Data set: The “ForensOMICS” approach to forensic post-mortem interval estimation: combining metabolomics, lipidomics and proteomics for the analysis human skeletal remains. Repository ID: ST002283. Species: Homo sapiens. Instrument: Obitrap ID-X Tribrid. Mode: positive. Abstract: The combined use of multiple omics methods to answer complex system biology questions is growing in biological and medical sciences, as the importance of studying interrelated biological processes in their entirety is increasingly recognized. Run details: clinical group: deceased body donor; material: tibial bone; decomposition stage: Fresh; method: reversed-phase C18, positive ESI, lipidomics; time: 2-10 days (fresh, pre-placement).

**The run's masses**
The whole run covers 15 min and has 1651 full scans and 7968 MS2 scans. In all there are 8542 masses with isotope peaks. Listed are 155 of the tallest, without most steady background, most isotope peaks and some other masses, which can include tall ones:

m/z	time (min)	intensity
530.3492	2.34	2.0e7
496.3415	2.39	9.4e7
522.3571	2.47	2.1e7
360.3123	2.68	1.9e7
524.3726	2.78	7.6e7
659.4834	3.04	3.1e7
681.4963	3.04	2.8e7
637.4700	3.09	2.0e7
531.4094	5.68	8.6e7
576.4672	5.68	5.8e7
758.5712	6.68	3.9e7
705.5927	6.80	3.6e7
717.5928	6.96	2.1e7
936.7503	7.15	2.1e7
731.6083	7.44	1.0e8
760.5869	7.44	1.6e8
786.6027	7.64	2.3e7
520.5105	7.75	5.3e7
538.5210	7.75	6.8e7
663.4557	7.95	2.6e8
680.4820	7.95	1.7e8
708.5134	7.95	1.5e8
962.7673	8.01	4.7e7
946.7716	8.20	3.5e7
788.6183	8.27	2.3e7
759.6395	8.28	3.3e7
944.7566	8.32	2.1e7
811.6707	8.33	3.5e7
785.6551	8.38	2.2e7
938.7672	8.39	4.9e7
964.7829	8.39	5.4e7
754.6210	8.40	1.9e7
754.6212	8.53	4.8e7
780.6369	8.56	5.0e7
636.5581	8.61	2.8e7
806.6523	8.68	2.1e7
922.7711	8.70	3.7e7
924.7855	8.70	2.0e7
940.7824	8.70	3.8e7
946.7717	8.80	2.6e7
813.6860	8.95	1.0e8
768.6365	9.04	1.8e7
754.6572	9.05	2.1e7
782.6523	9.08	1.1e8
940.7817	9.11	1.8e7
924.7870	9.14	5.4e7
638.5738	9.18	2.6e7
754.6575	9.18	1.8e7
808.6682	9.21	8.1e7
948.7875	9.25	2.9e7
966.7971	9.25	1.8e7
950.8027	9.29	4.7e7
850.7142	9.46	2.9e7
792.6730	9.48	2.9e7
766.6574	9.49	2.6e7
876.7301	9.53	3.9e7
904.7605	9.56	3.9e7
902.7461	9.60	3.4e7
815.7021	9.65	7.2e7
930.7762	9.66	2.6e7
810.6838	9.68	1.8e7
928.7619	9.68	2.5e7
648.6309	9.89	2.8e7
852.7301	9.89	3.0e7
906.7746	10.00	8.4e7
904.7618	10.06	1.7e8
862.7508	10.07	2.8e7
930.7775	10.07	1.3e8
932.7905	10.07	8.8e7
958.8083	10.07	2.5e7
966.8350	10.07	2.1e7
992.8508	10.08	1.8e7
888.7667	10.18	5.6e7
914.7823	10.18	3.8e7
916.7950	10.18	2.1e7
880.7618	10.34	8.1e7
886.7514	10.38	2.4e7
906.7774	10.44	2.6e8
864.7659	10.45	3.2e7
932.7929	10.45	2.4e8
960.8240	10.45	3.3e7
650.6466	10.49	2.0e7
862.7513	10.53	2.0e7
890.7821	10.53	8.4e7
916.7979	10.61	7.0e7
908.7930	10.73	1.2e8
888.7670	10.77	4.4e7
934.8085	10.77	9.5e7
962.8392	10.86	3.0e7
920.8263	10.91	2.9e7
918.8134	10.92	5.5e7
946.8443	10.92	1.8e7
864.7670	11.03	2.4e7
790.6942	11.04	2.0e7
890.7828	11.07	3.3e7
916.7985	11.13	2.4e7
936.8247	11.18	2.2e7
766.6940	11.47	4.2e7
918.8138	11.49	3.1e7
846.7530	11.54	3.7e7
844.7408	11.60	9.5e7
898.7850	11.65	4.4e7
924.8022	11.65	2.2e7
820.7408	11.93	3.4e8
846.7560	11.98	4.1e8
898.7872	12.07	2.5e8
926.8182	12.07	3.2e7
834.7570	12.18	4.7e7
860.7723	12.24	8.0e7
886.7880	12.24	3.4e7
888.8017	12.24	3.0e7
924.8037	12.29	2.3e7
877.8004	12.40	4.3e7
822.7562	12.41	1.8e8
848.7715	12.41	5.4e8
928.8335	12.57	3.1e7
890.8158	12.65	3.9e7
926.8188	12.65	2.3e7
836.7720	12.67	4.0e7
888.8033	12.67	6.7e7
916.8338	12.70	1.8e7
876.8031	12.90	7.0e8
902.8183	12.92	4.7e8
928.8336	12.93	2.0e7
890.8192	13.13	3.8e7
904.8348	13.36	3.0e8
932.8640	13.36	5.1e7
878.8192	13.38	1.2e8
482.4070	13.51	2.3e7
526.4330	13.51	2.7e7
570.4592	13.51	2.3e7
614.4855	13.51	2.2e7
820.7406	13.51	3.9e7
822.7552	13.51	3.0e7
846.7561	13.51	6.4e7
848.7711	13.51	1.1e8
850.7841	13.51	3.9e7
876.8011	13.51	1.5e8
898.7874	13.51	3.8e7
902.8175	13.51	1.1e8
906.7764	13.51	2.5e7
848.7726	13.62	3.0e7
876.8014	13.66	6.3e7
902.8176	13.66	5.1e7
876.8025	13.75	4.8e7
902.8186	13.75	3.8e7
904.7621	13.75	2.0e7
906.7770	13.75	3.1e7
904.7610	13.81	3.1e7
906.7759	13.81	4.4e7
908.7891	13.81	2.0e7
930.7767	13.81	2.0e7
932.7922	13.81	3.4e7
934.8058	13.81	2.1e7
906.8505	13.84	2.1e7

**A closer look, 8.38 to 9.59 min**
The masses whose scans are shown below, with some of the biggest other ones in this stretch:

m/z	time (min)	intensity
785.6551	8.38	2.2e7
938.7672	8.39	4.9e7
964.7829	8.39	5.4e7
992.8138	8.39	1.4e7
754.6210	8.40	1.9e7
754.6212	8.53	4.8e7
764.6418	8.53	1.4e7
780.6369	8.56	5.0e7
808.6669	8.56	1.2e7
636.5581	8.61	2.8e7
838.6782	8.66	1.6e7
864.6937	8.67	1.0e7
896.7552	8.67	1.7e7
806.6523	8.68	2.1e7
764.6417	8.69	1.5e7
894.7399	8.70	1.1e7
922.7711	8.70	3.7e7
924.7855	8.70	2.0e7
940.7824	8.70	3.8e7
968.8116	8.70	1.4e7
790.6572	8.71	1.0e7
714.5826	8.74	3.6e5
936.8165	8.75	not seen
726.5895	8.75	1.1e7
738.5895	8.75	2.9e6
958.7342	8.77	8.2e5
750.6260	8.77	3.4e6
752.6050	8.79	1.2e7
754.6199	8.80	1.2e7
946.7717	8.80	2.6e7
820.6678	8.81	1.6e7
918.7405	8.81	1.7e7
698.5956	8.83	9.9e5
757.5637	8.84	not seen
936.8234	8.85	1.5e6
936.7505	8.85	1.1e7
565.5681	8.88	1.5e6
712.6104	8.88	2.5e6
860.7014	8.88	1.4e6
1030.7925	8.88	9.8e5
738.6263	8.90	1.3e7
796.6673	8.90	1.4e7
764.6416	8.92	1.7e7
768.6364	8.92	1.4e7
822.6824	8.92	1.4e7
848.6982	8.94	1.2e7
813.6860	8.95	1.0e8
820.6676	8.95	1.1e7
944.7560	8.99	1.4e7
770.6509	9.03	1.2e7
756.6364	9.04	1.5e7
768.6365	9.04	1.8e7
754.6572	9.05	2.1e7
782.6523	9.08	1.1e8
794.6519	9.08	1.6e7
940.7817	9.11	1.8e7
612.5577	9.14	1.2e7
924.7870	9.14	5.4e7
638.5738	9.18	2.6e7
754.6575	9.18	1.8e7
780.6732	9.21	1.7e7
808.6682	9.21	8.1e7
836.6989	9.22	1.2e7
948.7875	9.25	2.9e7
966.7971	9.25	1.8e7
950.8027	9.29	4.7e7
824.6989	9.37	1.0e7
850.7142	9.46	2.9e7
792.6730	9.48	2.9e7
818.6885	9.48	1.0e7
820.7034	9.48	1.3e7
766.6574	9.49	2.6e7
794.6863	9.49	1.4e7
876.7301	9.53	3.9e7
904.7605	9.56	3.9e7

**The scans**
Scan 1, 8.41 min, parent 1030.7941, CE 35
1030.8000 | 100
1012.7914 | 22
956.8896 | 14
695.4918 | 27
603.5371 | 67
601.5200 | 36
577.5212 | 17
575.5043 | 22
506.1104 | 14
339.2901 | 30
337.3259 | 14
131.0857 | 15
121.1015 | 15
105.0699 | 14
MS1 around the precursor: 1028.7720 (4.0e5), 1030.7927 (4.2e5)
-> Small ions: 131.0857 C10H11+, 105.0699 C8H9+. No confident formula. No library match.

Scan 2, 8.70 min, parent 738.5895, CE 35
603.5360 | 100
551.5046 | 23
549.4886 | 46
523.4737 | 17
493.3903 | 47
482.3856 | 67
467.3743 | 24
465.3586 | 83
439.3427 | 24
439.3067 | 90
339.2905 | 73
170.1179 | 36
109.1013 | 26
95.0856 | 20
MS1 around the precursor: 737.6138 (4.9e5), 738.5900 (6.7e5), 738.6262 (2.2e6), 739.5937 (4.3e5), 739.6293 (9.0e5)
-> Ion formula C43H80NO8+; adduct and structure open. Likely class: Glycerolipids.
Peak assignments: 95.0856 C7H11+; 109.1013 C8H13+; 170.1179 C9H16NO2+; 339.2905 C21H39O3+; 439.3067 C25H43O6+; 439.3427 C26H47O5+; 465.3586 C28H49O5+; 467.3743 C28H51O5+; 482.3856 C28H52NO5+; 493.3903 C30H53O5+; 523.4737 C33H63O4+; 549.4886 C35H65O4+ loss of C8H15NO4; 551.5046 C35H67O4+ loss of C8H13NO4; 603.5360 C39H71O4+ loss of C4H9NO4

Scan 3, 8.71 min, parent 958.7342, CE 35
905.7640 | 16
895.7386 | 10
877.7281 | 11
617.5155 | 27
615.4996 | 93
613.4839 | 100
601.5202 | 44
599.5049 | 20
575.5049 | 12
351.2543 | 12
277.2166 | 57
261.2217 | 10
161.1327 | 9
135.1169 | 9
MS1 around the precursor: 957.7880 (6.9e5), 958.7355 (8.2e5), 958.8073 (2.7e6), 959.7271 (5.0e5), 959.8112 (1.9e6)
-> Small ions: 161.1327 C12H17+. No confident formula. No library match. The spectrum may be mixed.

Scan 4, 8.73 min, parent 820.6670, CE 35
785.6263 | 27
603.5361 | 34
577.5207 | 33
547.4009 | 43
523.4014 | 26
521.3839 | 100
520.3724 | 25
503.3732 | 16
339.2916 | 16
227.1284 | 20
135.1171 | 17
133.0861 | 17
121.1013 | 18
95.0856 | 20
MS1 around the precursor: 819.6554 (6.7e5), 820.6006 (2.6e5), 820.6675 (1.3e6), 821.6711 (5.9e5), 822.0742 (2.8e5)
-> Best ion formula, uncertain: C49H90NO8+.
Peak assignments: 95.0856 C7H11+; 227.1284 C12H19O4+; 339.2916 C24H37N+•; 503.3732 C31H51O5+; 521.3839 C31H53O6+; 523.4014 C31H55O6+; 547.4009 C33H55O6+; 577.5207 C37H69O4+; 603.5361 C39H71O4+; 785.6263 C49H85O7+ loss of H2O + NH3

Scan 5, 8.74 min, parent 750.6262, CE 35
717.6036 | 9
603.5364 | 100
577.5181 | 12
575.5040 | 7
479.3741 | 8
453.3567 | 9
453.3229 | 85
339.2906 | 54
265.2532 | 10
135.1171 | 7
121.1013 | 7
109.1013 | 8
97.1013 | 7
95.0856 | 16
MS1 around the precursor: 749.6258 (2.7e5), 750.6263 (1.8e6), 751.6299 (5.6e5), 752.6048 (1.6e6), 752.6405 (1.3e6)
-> Ion formula C45H84NO7+; adduct and structure open. Likely class: Glycerolipids.
Peak assignments: 95.0856 C7H11+; 97.1013 C7H13+; 109.1013 C8H13+; 265.2532 C18H33O+; 339.2906 C21H39O3+; 453.3229 C26H45O6+; 453.3567 C27H49O5+; 479.3741 C29H51O5+; 575.5040 C37H67O4+ loss of C8H17NO3; 577.5181 C37H69O4+ loss of C8H15NO3; 603.5364 C39H71O4+ loss of C6H13NO3

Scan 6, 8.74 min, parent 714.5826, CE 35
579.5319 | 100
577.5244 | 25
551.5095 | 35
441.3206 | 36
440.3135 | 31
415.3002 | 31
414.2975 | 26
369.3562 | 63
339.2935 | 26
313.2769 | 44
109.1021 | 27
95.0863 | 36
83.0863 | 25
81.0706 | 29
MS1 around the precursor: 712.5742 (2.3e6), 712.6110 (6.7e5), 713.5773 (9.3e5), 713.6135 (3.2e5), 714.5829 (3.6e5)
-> Small ions: 83.0863 C6H11+, 81.0706 C6H9+. No confident formula. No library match.

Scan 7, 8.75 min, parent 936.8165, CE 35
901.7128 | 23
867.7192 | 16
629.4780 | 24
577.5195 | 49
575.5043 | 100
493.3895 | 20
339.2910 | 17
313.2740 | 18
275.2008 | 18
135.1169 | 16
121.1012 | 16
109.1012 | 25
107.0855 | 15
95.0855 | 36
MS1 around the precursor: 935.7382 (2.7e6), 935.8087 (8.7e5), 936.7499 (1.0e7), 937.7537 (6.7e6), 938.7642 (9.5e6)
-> Small ions: 109.1012 C8H13+, 107.0855 C8H11+, 95.0855 C7H11+. No confident formula. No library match.

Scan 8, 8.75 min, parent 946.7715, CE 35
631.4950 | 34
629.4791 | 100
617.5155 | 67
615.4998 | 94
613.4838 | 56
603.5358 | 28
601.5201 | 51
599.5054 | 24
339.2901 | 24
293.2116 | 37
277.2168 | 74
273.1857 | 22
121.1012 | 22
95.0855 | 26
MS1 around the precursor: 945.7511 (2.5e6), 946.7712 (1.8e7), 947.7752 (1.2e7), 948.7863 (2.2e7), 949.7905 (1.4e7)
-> Best ion formula, uncertain: C57H104NO9+.
Peak assignments: 95.0855 C7H11+; 273.1857 C18H25O2+; 277.2168 C18H29O2+; 293.2116 C18H29O3+; 339.2901 C21H39O3+; 599.5054 C39H67O4+; 601.5201 C39H69O4+; 603.5358 C39H71O4+; 613.4838 C39H65O5+; 615.4998 C39H67O5+; 617.5155 C39H69O5+; 629.4791 C39H65O6+; 631.4950 C39H67O6+

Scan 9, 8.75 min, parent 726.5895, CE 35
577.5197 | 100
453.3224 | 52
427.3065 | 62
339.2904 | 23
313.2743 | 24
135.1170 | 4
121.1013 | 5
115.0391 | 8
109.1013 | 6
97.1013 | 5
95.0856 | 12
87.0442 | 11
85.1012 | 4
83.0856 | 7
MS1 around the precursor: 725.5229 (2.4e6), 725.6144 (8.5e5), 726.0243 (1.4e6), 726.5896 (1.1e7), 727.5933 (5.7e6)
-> Ion formula C42H80NO8+; adduct and structure open. Likely class: Glycerolipids.
Peak assignments: 83.0856 C6H11+; 85.1012 C6H13+; 87.0442 C4H7O2+; 95.0856 C7H11+; 97.1013 C7H13+; 109.1013 C8H13+; 115.0391 C5H7O3+; 313.2743 C19H37O3+; 339.2904 C21H39O3+; 427.3065 C24H43O6+; 453.3224 C26H45O6+; 577.5197 C37H69O4+ loss of C5H11NO4

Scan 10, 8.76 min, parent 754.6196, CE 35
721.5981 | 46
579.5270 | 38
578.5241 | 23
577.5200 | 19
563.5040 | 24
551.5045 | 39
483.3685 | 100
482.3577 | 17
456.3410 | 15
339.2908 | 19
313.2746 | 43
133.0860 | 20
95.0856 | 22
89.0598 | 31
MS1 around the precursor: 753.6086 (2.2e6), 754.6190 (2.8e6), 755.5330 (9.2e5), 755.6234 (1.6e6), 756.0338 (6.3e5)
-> Best ion formula, uncertain: C44H84NO8+.
Peak assignments: 95.0856 C7H11+; 313.2746 C19H37O3+; 339.2908 C21H39O3+; 483.3685 C28H51O6+; 551.5045 C35H67O4+; 563.5040 C36H67O4+ loss of C8H17NO4; 577.5200 C37H69O4+ loss of C7H15NO4

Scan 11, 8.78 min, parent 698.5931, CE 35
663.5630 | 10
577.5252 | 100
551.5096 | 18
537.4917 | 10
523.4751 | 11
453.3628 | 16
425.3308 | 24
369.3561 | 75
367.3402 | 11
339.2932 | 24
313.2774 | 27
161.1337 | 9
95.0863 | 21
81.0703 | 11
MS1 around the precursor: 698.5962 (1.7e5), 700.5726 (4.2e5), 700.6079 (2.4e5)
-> Small ions: 95.0863 C7H11+, 81.0703 C6H9+. No confident formula. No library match.

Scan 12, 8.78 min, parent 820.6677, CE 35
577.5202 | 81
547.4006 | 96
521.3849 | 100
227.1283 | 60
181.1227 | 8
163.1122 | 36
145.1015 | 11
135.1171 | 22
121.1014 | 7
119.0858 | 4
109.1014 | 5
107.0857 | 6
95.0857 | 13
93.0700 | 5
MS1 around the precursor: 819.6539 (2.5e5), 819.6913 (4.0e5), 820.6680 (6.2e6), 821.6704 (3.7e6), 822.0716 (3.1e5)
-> Best ion formula, uncertain: C49H90NO8+.
Peak assignments: 93.0700 C7H9+; 95.0857 C7H11+; 107.0857 C8H11+; 109.1014 C8H13+; 145.1015 C11H13+; 163.1122 C11H15O+; 181.1227 C11H17O2+; 227.1283 C12H19O4+; 521.3849 C31H53O6+; 547.4006 C33H55O6+; 577.5202 C37H69O4+

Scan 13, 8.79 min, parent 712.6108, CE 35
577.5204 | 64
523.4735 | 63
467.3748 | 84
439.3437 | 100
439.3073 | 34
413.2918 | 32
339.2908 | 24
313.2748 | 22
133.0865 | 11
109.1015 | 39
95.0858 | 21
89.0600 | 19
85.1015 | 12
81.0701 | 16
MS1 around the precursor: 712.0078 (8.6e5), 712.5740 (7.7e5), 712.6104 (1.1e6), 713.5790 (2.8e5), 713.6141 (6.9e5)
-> Best ion formula, uncertain: C42H82NO7+. The spectrum may be mixed.
Peak assignments: 81.0701 C6H9+; 85.1015 C6H13+; 95.0858 C7H11+; 109.1015 C8H13+; 313.2748 C19H37O3+; 339.2908 C21H39O3+; 413.2918 C23H41O6+; 439.3437 C26H47O5+; 467.3748 C28H51O5+; 523.4735 C33H63O4+ loss of C9H19NO3; 577.5204 C37H69O4+ loss of C5H13NO3

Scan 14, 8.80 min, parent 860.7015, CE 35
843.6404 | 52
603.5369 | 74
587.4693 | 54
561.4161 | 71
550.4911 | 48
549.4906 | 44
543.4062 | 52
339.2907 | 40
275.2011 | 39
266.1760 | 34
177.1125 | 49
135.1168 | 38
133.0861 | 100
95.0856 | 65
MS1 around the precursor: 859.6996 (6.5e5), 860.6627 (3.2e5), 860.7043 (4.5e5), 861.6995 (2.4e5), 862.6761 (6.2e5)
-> Small ions: 133.0861 C6H13O3+, 95.0856 C7H11+. Often a marker: 133.0861 (polyethylene glycol unit); isomers are possible. No confident formula. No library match.

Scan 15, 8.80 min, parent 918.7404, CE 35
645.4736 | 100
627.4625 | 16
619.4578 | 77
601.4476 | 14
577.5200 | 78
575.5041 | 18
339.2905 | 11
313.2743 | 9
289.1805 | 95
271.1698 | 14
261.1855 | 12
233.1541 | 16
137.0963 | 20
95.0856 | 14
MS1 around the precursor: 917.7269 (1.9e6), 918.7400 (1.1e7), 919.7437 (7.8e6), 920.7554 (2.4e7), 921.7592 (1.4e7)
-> Best ion formula, uncertain: C55H100NO9+.
Peak assignments: 95.0856 C7H11+; 137.0963 C9H13O+; 233.1541 C15H21O2+; 261.1855 C17H25O2+; 271.1698 C18H23O2+; 289.1805 C18H25O3+; 313.2743 C19H37O3+; 339.2905 C21H39O3+; 575.5041 C37H67O4+; 577.5200 C37H69O4+; 601.4476 C37H61O6+; 619.4578 C37H63O7+; 645.4736 C39H65O7+

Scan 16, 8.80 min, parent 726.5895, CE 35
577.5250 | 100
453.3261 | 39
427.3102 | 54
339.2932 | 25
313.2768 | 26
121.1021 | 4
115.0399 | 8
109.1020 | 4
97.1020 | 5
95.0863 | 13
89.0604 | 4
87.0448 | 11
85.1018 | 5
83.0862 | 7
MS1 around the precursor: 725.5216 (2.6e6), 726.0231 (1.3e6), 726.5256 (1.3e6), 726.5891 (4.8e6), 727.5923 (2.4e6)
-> Ion formula C42H80NO8+; adduct and structure open.

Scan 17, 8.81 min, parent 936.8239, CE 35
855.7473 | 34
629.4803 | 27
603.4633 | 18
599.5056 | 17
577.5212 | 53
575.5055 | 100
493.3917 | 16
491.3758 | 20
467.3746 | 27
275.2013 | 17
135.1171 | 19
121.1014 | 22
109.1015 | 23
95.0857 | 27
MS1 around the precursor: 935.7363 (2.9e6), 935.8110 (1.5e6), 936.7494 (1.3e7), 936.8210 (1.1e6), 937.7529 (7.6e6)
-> Ion C57H110NO8+, likely [M+NH4]+ of C57H106O8; structure open. The spectrum may be mixed.
Peak assignments: 95.0857 C7H11+; 109.1015 C8H13+; 275.2013 C18H27O2+; 467.3746 C28H51O5+; 491.3758 C33H49NO2+•; 493.3917 C33H51NO2+•; 575.5055 C37H67O4+; 577.5212 C37H69O4+; 855.7473 C55H99O6+

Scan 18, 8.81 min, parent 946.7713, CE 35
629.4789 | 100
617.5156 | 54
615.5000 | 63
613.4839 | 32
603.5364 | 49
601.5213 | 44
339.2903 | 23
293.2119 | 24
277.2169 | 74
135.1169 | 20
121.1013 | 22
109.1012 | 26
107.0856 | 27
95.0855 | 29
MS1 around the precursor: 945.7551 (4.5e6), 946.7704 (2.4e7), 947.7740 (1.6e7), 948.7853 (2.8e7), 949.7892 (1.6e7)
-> Best ion formula, uncertain: C57H104NO9+.
Peak assignments: 95.0855 C7H11+; 107.0856 C8H11+; 109.1012 C8H13+; 277.2169 C18H29O2+; 293.2119 C18H29O3+; 339.2903 C21H39O3+; 601.5213 C39H69O4+; 603.5364 C39H71O4+; 613.4839 C39H65O5+; 615.5000 C39H67O5+; 617.5156 C39H69O5+; 629.4789 C39H65O6+

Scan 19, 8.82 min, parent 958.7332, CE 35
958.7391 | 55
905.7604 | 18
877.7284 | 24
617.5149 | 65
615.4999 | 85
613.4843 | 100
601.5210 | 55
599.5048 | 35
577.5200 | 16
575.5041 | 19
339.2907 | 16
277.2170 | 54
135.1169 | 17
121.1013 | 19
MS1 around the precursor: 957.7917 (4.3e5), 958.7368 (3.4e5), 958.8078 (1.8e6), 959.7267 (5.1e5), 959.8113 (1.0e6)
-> No confident formula. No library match. The spectrum may be mixed.

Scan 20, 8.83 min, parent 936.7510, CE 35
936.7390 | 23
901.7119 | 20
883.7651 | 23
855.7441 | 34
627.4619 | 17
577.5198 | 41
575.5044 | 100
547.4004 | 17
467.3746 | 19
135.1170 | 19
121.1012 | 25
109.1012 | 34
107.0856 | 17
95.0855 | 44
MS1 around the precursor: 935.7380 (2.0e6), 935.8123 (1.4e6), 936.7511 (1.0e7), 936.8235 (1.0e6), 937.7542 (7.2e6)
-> Losses from the precursor: H2O + NH3 to 901.7119. Small ions: 109.1012 C8H13+, 107.0856 C8H11+, 95.0855 C7H11+. No confident formula. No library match.

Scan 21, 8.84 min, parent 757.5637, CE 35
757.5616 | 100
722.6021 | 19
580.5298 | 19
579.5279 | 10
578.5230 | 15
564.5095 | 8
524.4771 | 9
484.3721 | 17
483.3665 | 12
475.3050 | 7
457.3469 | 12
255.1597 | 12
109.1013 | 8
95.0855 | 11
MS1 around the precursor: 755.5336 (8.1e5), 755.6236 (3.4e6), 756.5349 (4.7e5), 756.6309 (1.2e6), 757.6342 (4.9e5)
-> Best ion formula, uncertain: C44H78NaO8+. A better scan would help confirm this.
Peak assignments: 95.0855 C7H11+; 109.1013 C8H13+; 255.1597 C14H23O4+; 757.5616 C44H78NaO8+ precursor

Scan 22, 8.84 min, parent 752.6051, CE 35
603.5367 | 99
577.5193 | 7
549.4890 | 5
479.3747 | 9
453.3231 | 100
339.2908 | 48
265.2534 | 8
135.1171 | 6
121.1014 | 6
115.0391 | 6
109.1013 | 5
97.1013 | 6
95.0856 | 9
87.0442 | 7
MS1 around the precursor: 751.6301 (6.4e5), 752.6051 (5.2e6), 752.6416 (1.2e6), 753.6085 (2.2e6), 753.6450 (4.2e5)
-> Best ion formula, uncertain: C44H82NO8+.
Peak assignments: 87.0442 C4H7O2+; 95.0856 C7H11+; 97.1013 C7H13+; 109.1013 C8H13+; 115.0391 C5H7O3+; 265.2534 C18H33O+; 339.2908 C21H39O3+; 453.3231 C26H45O6+; 479.3747 C29H51O5+; 549.4890 C35H65O4+; 577.5193 C37H69O4+ loss of C7H13NO4; 603.5367 C39H71O4+ loss of C5H11NO4

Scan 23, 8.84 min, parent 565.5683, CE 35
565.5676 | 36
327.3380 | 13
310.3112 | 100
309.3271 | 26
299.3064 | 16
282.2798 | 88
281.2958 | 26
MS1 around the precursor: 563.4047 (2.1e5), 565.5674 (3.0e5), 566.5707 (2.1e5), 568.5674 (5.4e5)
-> [M+H]+ of C36H72N2O2; probably N-[2-(hexadecanoylamino)ethyl]octadecanamide, CCCCCCCCCCCCCCCCCC(=O)NCCNC(=O)CCCCCCCCCCCCCCC or a near isomer. Likely class: Fatty Acyls.
Peak assignments: 281.2958 C18H37N2+; 282.2798 C18H36NO+; 299.3064 C18H39N2O+; 309.3271 C20H41N2+; 310.3112 C20H40NO+; 327.3380 C20H43N2O+; 565.5676 C36H73N2O2+ precursor

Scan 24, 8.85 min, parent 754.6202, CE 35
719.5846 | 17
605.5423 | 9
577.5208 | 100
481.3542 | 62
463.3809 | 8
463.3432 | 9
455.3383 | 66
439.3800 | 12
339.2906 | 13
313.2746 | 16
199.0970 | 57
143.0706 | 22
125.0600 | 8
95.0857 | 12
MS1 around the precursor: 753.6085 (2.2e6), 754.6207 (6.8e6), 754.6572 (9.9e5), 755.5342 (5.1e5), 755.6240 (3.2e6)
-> Best ion formula, uncertain: C44H84NO8+.
Peak assignments: 95.0857 C7H11+; 125.0600 C7H9O2+; 143.0706 C7H11O3+; 199.0970 C10H15O4+; 313.2746 C19H37O3+; 339.2906 C21H39O3+; 439.3800 C27H51O4+; 455.3383 C26H47O6+; 481.3542 C28H49O6+; 577.5208 C37H69O4+ loss of C7H15NO4; 719.5846 C44H79O7+ loss of H2O + NH3

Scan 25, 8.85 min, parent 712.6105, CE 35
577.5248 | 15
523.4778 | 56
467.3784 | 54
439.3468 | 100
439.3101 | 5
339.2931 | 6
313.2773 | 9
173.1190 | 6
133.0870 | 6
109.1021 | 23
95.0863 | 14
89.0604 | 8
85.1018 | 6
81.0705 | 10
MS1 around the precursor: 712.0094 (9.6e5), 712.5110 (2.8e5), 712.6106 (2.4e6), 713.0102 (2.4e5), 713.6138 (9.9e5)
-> Ion formula C42H82NO7+; adduct and structure open.

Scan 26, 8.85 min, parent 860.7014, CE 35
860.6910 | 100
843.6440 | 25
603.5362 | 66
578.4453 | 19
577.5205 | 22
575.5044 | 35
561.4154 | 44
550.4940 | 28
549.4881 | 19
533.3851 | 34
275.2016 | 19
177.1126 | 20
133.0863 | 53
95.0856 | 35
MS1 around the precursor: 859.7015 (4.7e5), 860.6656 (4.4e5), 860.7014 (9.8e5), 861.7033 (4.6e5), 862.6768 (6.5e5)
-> Small ions: 133.0863 C6H13O3+, 95.0856 C7H11+. Often a marker: 133.0863 (polyethylene glycol unit); isomers are possible. No confident formula. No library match.

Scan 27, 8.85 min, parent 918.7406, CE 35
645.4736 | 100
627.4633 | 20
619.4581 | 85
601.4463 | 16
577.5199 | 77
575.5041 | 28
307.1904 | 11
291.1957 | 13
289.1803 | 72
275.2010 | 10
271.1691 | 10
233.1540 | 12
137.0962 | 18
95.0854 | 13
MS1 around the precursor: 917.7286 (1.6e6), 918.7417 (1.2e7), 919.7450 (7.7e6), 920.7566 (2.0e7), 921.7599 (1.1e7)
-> Best ion formula, uncertain: C55H100NO9+.
Peak assignments: 95.0854 C7H11+; 137.0962 C9H13O+; 233.1540 C15H21O2+; 271.1691 C18H23O2+; 275.2010 C18H27O2+; 289.1803 C18H25O3+; 291.1957 C18H27O3+; 307.1904 C18H27O4+; 575.5041 C37H67O4+; 577.5199 C37H69O4+; 601.4463 C37H61O6+; 619.4581 C37H63O7+; 645.4736 C39H65O7+

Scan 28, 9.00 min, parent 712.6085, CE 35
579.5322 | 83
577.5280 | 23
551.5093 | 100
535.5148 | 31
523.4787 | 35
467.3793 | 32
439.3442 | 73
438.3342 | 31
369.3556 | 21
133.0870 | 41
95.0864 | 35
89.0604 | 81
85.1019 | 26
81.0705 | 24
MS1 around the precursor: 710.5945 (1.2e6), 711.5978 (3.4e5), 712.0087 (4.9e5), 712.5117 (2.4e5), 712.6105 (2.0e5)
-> Best ion formula, uncertain: C42H82NO7+. A better scan would help confirm this. The spectrum may be mixed.

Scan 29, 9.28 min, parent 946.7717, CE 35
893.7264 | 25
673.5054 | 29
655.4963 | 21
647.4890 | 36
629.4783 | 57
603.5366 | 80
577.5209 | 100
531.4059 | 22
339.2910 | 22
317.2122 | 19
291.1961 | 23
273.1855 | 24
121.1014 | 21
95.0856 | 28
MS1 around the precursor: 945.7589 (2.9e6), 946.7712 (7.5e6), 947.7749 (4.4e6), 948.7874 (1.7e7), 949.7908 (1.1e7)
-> Best ion formula, uncertain: C55H105NNaO9+. This ion alone may not settle the call.
Peak assignments: 95.0856 C7H11+; 273.1855 C18H25O2+; 291.1961 C18H27O3+; 317.2122 C20H29O3+; 339.2910 C21H39O3+; 577.5209 C37H69O4+; 603.5366 C39H71O4+; 629.4783 C37H66NaO6+; 647.4890 C37H68NaO7+

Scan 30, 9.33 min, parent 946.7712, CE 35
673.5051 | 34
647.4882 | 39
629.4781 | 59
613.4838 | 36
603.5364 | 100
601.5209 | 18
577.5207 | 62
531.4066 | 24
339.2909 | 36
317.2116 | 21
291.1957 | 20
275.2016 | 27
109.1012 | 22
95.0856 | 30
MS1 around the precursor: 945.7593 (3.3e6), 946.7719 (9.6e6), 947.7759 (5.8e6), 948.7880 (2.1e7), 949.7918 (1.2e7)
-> Best ion formula, uncertain: C55H105NNaO9+. This ion alone may not settle the call.
Peak assignments: 95.0856 C7H11+; 109.1012 C8H13+; 275.2016 C18H27O2+; 291.1957 C18H27O3+; 317.2116 C20H29O3+; 339.2909 C21H39O3+; 577.5207 C37H69O4+; 601.5209 C39H69O4+; 603.5364 C39H71O4+; 629.4781 C37H66NaO6+; 647.4882 C37H68NaO7+

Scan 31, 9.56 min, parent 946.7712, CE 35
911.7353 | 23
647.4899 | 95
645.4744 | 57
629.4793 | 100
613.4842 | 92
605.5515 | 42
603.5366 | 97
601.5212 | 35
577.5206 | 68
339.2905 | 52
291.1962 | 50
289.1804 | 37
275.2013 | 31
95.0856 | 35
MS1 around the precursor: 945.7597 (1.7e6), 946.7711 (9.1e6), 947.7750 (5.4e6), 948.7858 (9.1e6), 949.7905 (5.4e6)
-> Best ion formula, uncertain: C57H104NO9+.
Peak assignments: 95.0856 C7H11+; 275.2013 C18H27O2+; 289.1804 C18H25O3+; 291.1962 C18H27O3+; 339.2905 C21H39O3+; 577.5206 C37H69O4+; 601.5212 C39H69O4+; 603.5366 C39H71O4+; 605.5515 C39H73O4+; 613.4842 C39H65O5+; 629.4793 C39H65O6+; 645.4744 C39H65O7+; 647.4899 C39H67O7+; 911.7353 C57H99O8+ loss of H2O + NH3

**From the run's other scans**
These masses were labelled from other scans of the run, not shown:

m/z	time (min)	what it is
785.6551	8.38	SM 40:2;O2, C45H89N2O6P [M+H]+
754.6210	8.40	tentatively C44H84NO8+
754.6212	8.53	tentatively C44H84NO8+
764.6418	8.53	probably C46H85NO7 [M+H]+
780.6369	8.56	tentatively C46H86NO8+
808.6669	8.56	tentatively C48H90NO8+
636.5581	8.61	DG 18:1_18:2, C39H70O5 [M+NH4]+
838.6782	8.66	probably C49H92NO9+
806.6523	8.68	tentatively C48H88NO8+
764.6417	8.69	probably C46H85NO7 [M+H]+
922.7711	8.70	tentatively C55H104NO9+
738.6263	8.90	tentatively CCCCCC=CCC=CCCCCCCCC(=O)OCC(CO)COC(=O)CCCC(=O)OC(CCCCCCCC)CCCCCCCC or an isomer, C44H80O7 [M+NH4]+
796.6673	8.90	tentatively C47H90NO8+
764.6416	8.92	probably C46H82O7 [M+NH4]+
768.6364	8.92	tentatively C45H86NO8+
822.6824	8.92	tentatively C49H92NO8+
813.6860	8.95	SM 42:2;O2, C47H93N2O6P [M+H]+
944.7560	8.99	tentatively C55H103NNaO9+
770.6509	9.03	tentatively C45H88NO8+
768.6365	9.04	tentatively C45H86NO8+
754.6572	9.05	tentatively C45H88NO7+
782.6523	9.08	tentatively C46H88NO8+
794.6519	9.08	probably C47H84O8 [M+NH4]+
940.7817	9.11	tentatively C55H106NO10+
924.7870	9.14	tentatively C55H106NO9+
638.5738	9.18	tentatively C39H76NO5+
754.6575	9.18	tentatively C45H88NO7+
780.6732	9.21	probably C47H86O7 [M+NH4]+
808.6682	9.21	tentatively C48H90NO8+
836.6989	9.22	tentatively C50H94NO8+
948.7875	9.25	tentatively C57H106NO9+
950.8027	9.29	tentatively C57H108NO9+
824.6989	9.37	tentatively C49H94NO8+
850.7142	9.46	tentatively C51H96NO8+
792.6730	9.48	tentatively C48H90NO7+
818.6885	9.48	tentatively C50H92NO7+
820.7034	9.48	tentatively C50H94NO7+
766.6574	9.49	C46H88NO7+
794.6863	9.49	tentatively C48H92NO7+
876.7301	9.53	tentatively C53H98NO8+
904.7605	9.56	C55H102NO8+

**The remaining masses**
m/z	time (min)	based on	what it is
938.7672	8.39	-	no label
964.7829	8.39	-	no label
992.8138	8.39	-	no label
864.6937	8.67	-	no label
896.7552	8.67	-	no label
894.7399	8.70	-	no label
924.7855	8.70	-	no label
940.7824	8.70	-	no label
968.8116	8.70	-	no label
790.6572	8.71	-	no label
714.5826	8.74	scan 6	no label
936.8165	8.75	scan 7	no label
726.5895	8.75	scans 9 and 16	C42H80NO8+
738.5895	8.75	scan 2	C43H80NO8+
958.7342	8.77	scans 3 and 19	no label
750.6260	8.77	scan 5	C45H84NO7+
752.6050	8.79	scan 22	tentatively C44H82NO8+
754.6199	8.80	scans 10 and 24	tentatively C44H84NO8+
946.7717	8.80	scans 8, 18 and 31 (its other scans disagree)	tentatively C57H104NO9+
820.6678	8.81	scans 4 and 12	tentatively C49H90NO8+
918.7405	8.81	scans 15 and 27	tentatively C55H100NO9+
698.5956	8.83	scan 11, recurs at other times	no label (perhaps background, or a peak's tail)
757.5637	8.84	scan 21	tentatively C44H78NaO8+ (not in the survey scan, so doubtful)
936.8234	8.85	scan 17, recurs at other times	probably C57H106O8 [M+NH4]+ (the spectrum may be mixed) (perhaps background, or a peak's tail)
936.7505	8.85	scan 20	no label
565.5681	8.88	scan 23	likely N-[2-(hexadecanoylamino)ethyl]octadecanamide or an isomer, C36H72N2O2 [M+H]+, usually a lab contaminant
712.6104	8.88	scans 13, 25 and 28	tentatively C42H82NO7+ (the spectrum may be mixed)
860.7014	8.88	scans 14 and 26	no label
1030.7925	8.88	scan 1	no label
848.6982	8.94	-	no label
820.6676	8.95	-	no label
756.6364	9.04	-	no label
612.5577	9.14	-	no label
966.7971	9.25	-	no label